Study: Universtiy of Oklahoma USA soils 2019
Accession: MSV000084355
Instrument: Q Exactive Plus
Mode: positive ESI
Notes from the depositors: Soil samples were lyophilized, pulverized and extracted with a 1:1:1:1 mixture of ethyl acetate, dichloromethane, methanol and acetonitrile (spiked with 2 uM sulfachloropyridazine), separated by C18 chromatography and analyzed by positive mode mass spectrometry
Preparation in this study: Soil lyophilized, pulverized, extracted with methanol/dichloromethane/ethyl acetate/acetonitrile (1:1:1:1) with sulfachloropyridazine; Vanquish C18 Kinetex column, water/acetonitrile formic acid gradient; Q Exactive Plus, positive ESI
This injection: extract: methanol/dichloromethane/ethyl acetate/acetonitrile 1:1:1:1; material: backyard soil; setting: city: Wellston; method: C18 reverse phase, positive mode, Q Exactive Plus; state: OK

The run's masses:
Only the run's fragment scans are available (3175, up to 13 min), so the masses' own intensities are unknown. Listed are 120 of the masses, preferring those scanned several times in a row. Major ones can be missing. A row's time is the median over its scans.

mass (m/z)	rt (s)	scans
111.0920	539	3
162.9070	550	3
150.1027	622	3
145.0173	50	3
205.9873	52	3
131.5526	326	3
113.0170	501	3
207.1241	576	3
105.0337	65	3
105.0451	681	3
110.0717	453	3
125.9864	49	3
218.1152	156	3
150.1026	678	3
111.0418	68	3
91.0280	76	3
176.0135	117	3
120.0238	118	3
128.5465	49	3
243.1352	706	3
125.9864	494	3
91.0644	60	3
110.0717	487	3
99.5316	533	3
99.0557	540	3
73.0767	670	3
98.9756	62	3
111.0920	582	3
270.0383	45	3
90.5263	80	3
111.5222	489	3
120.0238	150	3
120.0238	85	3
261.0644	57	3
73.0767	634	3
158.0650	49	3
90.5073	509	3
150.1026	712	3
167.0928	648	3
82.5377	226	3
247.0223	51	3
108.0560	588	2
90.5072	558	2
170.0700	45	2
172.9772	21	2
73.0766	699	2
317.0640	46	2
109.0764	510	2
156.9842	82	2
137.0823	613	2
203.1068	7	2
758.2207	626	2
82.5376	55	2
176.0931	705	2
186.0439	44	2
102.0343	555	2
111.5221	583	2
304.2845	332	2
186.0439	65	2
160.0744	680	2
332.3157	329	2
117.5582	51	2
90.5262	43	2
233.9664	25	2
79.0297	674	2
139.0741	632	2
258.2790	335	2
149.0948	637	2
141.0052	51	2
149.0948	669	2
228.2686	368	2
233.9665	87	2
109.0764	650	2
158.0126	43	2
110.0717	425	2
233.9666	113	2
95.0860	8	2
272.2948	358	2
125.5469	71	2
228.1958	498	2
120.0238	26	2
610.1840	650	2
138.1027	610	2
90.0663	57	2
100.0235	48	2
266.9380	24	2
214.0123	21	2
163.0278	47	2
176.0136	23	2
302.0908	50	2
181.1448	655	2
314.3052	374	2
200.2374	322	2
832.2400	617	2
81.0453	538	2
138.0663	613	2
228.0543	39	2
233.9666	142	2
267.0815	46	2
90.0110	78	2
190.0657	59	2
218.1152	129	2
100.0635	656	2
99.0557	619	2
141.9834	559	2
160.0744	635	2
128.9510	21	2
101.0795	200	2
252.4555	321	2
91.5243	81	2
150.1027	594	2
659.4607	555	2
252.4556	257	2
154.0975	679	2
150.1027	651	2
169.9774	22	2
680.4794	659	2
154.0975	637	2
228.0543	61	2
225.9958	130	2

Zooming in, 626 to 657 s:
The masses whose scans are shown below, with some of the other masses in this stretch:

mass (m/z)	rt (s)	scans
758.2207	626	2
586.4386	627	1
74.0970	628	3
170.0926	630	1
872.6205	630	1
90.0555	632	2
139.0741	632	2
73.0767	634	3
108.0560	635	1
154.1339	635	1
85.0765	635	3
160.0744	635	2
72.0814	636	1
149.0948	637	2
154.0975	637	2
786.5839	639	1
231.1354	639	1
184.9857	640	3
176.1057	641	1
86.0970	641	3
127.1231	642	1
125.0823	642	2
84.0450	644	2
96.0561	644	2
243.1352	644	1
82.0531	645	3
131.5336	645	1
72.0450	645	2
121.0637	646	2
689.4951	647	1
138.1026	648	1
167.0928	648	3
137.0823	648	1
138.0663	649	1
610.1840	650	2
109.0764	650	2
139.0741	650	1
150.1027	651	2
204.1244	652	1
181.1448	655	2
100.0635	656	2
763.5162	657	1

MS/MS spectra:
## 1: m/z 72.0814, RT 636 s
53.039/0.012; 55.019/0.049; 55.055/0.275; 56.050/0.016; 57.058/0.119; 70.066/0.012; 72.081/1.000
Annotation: Likely formula C4H9N ([M+H]+, ion C4H10N+).
Possible structures (probability): Pyrrolidine, C1CCNC1 as [M+H]+ (0.24) | 1-amino-2-methylpropan-2-ol, CC(C)(O)CN as [M+H-H2O]+ (0.05) | none of these (0.71)
Peak formulas, by exact mass: 55.055 C4H7+ | 56.050 C3H6N+ | 72.081 precursor

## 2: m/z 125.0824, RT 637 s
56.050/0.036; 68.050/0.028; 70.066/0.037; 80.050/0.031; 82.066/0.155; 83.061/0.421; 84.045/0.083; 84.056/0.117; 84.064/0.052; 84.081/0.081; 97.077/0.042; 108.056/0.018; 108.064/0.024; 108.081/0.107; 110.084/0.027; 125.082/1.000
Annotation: Candidate ion formulas, none certain: C5H9N4+ 0.57. Top candidate: [M+H]+ of C5H8N4. Under C5H9N4+: assigned product ions: 108.056 C5H6N3+, 84.056 C3H6N3+, 83.061 C4H7N2+, 70.066 C4H8N+, 68.050 C4H6N+, 56.050 C3H6N+.

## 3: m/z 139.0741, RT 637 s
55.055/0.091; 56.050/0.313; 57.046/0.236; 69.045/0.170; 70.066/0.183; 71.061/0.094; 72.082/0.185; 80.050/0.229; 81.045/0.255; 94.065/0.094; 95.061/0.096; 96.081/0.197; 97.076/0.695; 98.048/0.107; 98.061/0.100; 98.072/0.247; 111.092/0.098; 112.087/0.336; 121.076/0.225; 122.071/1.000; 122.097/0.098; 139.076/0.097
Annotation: Low-mass fragments fit 97.076 C5H9N2+, 95.061 C5H7N2+, 94.065 C6H8N+, 81.045 C4H5N2+, 80.050 C5H6N+, 72.082 C4H10N+, 71.061 C3H7N2+, 70.066 C4H8N+, 69.045 C3H5N2+, 55.055 C4H7+. Often a marker: 70.066 (proline immonium); isomers are possible.

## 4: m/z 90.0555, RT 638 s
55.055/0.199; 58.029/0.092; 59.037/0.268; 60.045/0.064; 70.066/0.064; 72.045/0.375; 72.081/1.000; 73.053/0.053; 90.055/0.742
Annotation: Best ion formula, uncertain: C3H8NO2+.

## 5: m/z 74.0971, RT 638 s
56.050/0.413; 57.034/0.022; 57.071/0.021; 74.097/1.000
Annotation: Best ion formula, uncertain: C4H12N+.

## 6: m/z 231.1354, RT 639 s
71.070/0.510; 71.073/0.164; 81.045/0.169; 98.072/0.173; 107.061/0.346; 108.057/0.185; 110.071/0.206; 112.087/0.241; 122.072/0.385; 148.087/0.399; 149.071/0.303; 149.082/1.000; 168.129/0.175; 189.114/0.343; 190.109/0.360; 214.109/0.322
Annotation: Losses from the precursor: NH3 to 214.109. Low-mass fragments fit 148.087 C8H10N3+, 81.045 C4H5N2+.

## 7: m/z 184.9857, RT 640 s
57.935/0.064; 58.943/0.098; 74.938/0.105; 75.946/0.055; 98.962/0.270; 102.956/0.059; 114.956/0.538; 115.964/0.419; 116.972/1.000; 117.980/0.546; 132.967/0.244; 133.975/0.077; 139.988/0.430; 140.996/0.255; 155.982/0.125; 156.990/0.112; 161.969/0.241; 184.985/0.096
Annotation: Reads as inorganic or metal-containing ion.

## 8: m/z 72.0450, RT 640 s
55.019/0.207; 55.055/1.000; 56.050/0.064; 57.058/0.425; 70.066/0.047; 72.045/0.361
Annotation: Ion formula C3H6NO+; adduct and structure open. Possibly formed in the source.

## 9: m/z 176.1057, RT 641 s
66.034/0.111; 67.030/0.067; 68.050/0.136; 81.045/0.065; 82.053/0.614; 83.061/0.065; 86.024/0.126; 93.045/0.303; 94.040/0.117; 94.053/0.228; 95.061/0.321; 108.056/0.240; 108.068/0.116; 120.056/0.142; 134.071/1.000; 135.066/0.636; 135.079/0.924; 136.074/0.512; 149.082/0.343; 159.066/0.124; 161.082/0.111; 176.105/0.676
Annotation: Low-mass fragments fit 68.050 C4H6N+, 66.034 C4H4N+.

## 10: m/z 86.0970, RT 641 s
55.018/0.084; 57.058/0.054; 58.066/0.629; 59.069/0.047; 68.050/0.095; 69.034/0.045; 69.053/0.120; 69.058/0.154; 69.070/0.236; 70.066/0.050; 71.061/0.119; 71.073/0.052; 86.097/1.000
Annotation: Likely formula C5H11N ([M+H]+, ion C5H12N+).
Possible structures for C5H11N [M+H]+ (probability): pentan-3-imine, CCC(=N)CC (0.06) | pentan-2-imine, CCCC(C)=N (0.04) | none of these (0.90)
Peak formulas, by exact mass: 58.066 C3H8N+ | 69.070 C5H9+ | 70.066 C4H8N+ | 86.097 precursor

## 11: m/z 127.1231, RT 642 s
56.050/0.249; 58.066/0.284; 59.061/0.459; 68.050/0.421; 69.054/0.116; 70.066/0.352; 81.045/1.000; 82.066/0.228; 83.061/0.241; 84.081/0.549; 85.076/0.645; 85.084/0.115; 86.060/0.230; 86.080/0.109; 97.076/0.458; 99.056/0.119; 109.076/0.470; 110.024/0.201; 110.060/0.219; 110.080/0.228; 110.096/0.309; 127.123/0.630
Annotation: Likely formula C7H14N2 ([M+H]+, ion C7H15N2+). Class: Organonitrogen compounds.
Possible structures for C7H14N2 [M+H]+ (probability): N,N'-Diisopropylcarbodiimide, CC(C)N=C=NC(C)C (0.47) | none of these (0.53)
Peak formulas, by exact mass: 56.050 C3H6N+ | 58.066 C3H8N+ | 59.061 C2H7N2+ | 68.050 C4H6N+ | 70.066 C4H8N+ | 82.066 C5H8N+ | 83.061 C4H7N2+ | 84.081 C5H10N+ | 85.076 C4H9N2+ | 97.076 C5H9N2+ | 110.096 C7H12N+ | 127.123 precursor

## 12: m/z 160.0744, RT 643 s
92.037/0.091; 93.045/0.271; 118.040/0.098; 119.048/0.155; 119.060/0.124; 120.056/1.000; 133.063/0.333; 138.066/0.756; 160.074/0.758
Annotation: Losses from the precursor: HCN to 133.063. Low-mass fragments fit 119.060 C7H7N2+, 93.045 C5H5N2+.

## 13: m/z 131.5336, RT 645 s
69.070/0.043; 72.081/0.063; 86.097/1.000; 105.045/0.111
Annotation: No annotation.

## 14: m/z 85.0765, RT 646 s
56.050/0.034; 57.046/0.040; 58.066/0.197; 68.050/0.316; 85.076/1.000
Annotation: Likely formula C4H8N2 ([M+H]+, ion C4H9N2+).
Possible structures for C4H8N2 [M+H]+ (probability): 4-aminobutanenitrile, N#CCCCN (0.11) | 2-methylpropane-1,3-diimine, CC(C=N)C=N (0.04) | none of these (0.85)
Peak formulas, by exact mass: 56.050 C3H6N+ | 57.046 C2H5N2+ | 58.066 C3H8N+ | 68.050 C4H6N+ | 85.076 precursor

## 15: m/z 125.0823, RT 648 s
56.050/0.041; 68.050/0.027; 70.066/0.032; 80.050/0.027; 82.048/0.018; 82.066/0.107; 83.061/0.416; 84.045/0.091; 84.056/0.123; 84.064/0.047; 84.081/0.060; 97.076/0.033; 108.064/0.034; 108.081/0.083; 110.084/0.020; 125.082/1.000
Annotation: Low-mass fragments fit 108.081 C7H10N+, 97.076 C5H9N2+, 84.081 C5H10N+, 84.045 C4H6NO+, 83.061 C4H7N2+, 82.066 C5H8N+, 80.050 C5H6N+, 70.066 C4H8N+, 68.050 C4H6N+, 56.050 C3H6N+. Often a marker: 84.045 (glutamate or glutamine fragment); isomers are possible. Candidate ion formulas, none certain: C5H9N4+ 0.42.

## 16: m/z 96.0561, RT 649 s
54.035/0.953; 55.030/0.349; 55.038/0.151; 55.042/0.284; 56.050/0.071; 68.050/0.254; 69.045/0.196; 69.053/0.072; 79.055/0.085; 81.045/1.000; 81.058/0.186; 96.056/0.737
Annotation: Best ion formula, uncertain: C4H6N3+.
Possible structures for C4H5N3 [M+H]+ (probability): 2-aminopyrimidine, Nc1ncccn1 (0.14) | none of these (0.86)
Peak formulas, by exact mass: 54.035 C3H4N+ | 55.030 C2H3N2+ | 56.050 C3H6N+ | 69.045 C3H5N2+ | 96.056 precursor

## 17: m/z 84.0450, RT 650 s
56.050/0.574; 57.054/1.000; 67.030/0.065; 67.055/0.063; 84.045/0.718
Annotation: Best ion formula, uncertain: C4H6NO+. The call may need more than this one scan.

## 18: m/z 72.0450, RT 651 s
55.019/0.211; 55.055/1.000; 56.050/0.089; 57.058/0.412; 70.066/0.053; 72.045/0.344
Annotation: Ion formula C3H6NO+; adduct and structure open. Possibly formed in the source.

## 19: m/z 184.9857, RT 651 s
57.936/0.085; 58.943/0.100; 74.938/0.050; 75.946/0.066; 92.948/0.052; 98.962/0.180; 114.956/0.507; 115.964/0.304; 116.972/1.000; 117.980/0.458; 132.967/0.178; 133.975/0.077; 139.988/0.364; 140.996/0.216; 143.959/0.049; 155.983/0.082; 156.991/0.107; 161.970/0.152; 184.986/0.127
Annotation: Reads as inorganic or metal-containing ion.

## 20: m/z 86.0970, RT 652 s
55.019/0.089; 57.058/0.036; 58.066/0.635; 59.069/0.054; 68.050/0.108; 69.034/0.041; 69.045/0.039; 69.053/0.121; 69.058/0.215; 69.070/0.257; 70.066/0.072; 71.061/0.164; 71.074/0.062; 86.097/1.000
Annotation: Likely formula C5H11N ([M+H]+, ion C5H12N+).
Possible structures for C5H11N [M+H]+ (probability): pentan-3-imine, CCC(=N)CC (0.06) | pentan-2-imine, CCCC(C)=N (0.04) | none of these (0.90)
Peak formulas, by exact mass: 58.066 C3H8N+ | 69.070 C5H9+ | 70.066 C4H8N+ | 86.097 precursor

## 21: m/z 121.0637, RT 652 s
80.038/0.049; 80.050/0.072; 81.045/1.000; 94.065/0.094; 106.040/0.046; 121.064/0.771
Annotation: Low-mass fragments fit 81.045 C4H5N2+, 80.050 C5H6N+.

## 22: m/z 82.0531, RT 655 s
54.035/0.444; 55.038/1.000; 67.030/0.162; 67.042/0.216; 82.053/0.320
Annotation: Low-mass fragments fit 67.030 C3H3N2+, 54.035 C3H4N+.

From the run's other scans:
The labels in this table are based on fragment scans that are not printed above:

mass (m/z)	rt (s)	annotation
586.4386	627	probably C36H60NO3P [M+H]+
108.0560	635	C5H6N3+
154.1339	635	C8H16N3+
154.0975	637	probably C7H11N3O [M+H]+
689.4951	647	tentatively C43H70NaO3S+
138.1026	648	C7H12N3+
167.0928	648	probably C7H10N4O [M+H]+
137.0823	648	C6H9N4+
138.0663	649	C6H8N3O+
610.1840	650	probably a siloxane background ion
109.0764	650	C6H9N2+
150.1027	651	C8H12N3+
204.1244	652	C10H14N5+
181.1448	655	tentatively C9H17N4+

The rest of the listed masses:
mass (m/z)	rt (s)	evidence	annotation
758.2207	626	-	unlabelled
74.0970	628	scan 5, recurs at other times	tentatively C4H12N+ (perhaps background, or a peak's tail)
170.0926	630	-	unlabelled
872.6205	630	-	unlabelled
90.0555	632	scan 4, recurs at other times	tentatively C3H8NO2+ (perhaps background, or a peak's tail)
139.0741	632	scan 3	unlabelled
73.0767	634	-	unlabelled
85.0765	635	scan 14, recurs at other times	probably C4H8N2 [M+H]+ (perhaps background, or a peak's tail)
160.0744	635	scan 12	unlabelled
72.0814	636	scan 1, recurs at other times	probably C4H9N [M+H]+ (perhaps background, or a peak's tail)
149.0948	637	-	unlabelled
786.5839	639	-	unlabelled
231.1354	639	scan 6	unlabelled
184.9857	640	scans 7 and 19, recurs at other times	probably an inorganic or metal-containing ion (perhaps background, or a peak's tail)
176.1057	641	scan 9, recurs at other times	unlabelled (perhaps background, or a peak's tail)
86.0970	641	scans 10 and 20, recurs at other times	probably C5H11N [M+H]+ (perhaps background, or a peak's tail)
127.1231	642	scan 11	probably C7H14N2 [M+H]+
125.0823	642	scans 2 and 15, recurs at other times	unlabelled (perhaps background, or a peak's tail)
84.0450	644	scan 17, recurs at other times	tentatively C4H6NO+ (perhaps background, or a peak's tail)
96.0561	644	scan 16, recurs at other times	tentatively C4H6N3+ (perhaps background, or a peak's tail)
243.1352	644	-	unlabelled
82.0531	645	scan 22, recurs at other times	unlabelled (perhaps background, or a peak's tail)
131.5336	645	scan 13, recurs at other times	unlabelled (perhaps background, or a peak's tail)
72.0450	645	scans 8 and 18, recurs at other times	probably C3H6NO+ (perhaps background, or a peak's tail)
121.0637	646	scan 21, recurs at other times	unlabelled (perhaps background, or a peak's tail)
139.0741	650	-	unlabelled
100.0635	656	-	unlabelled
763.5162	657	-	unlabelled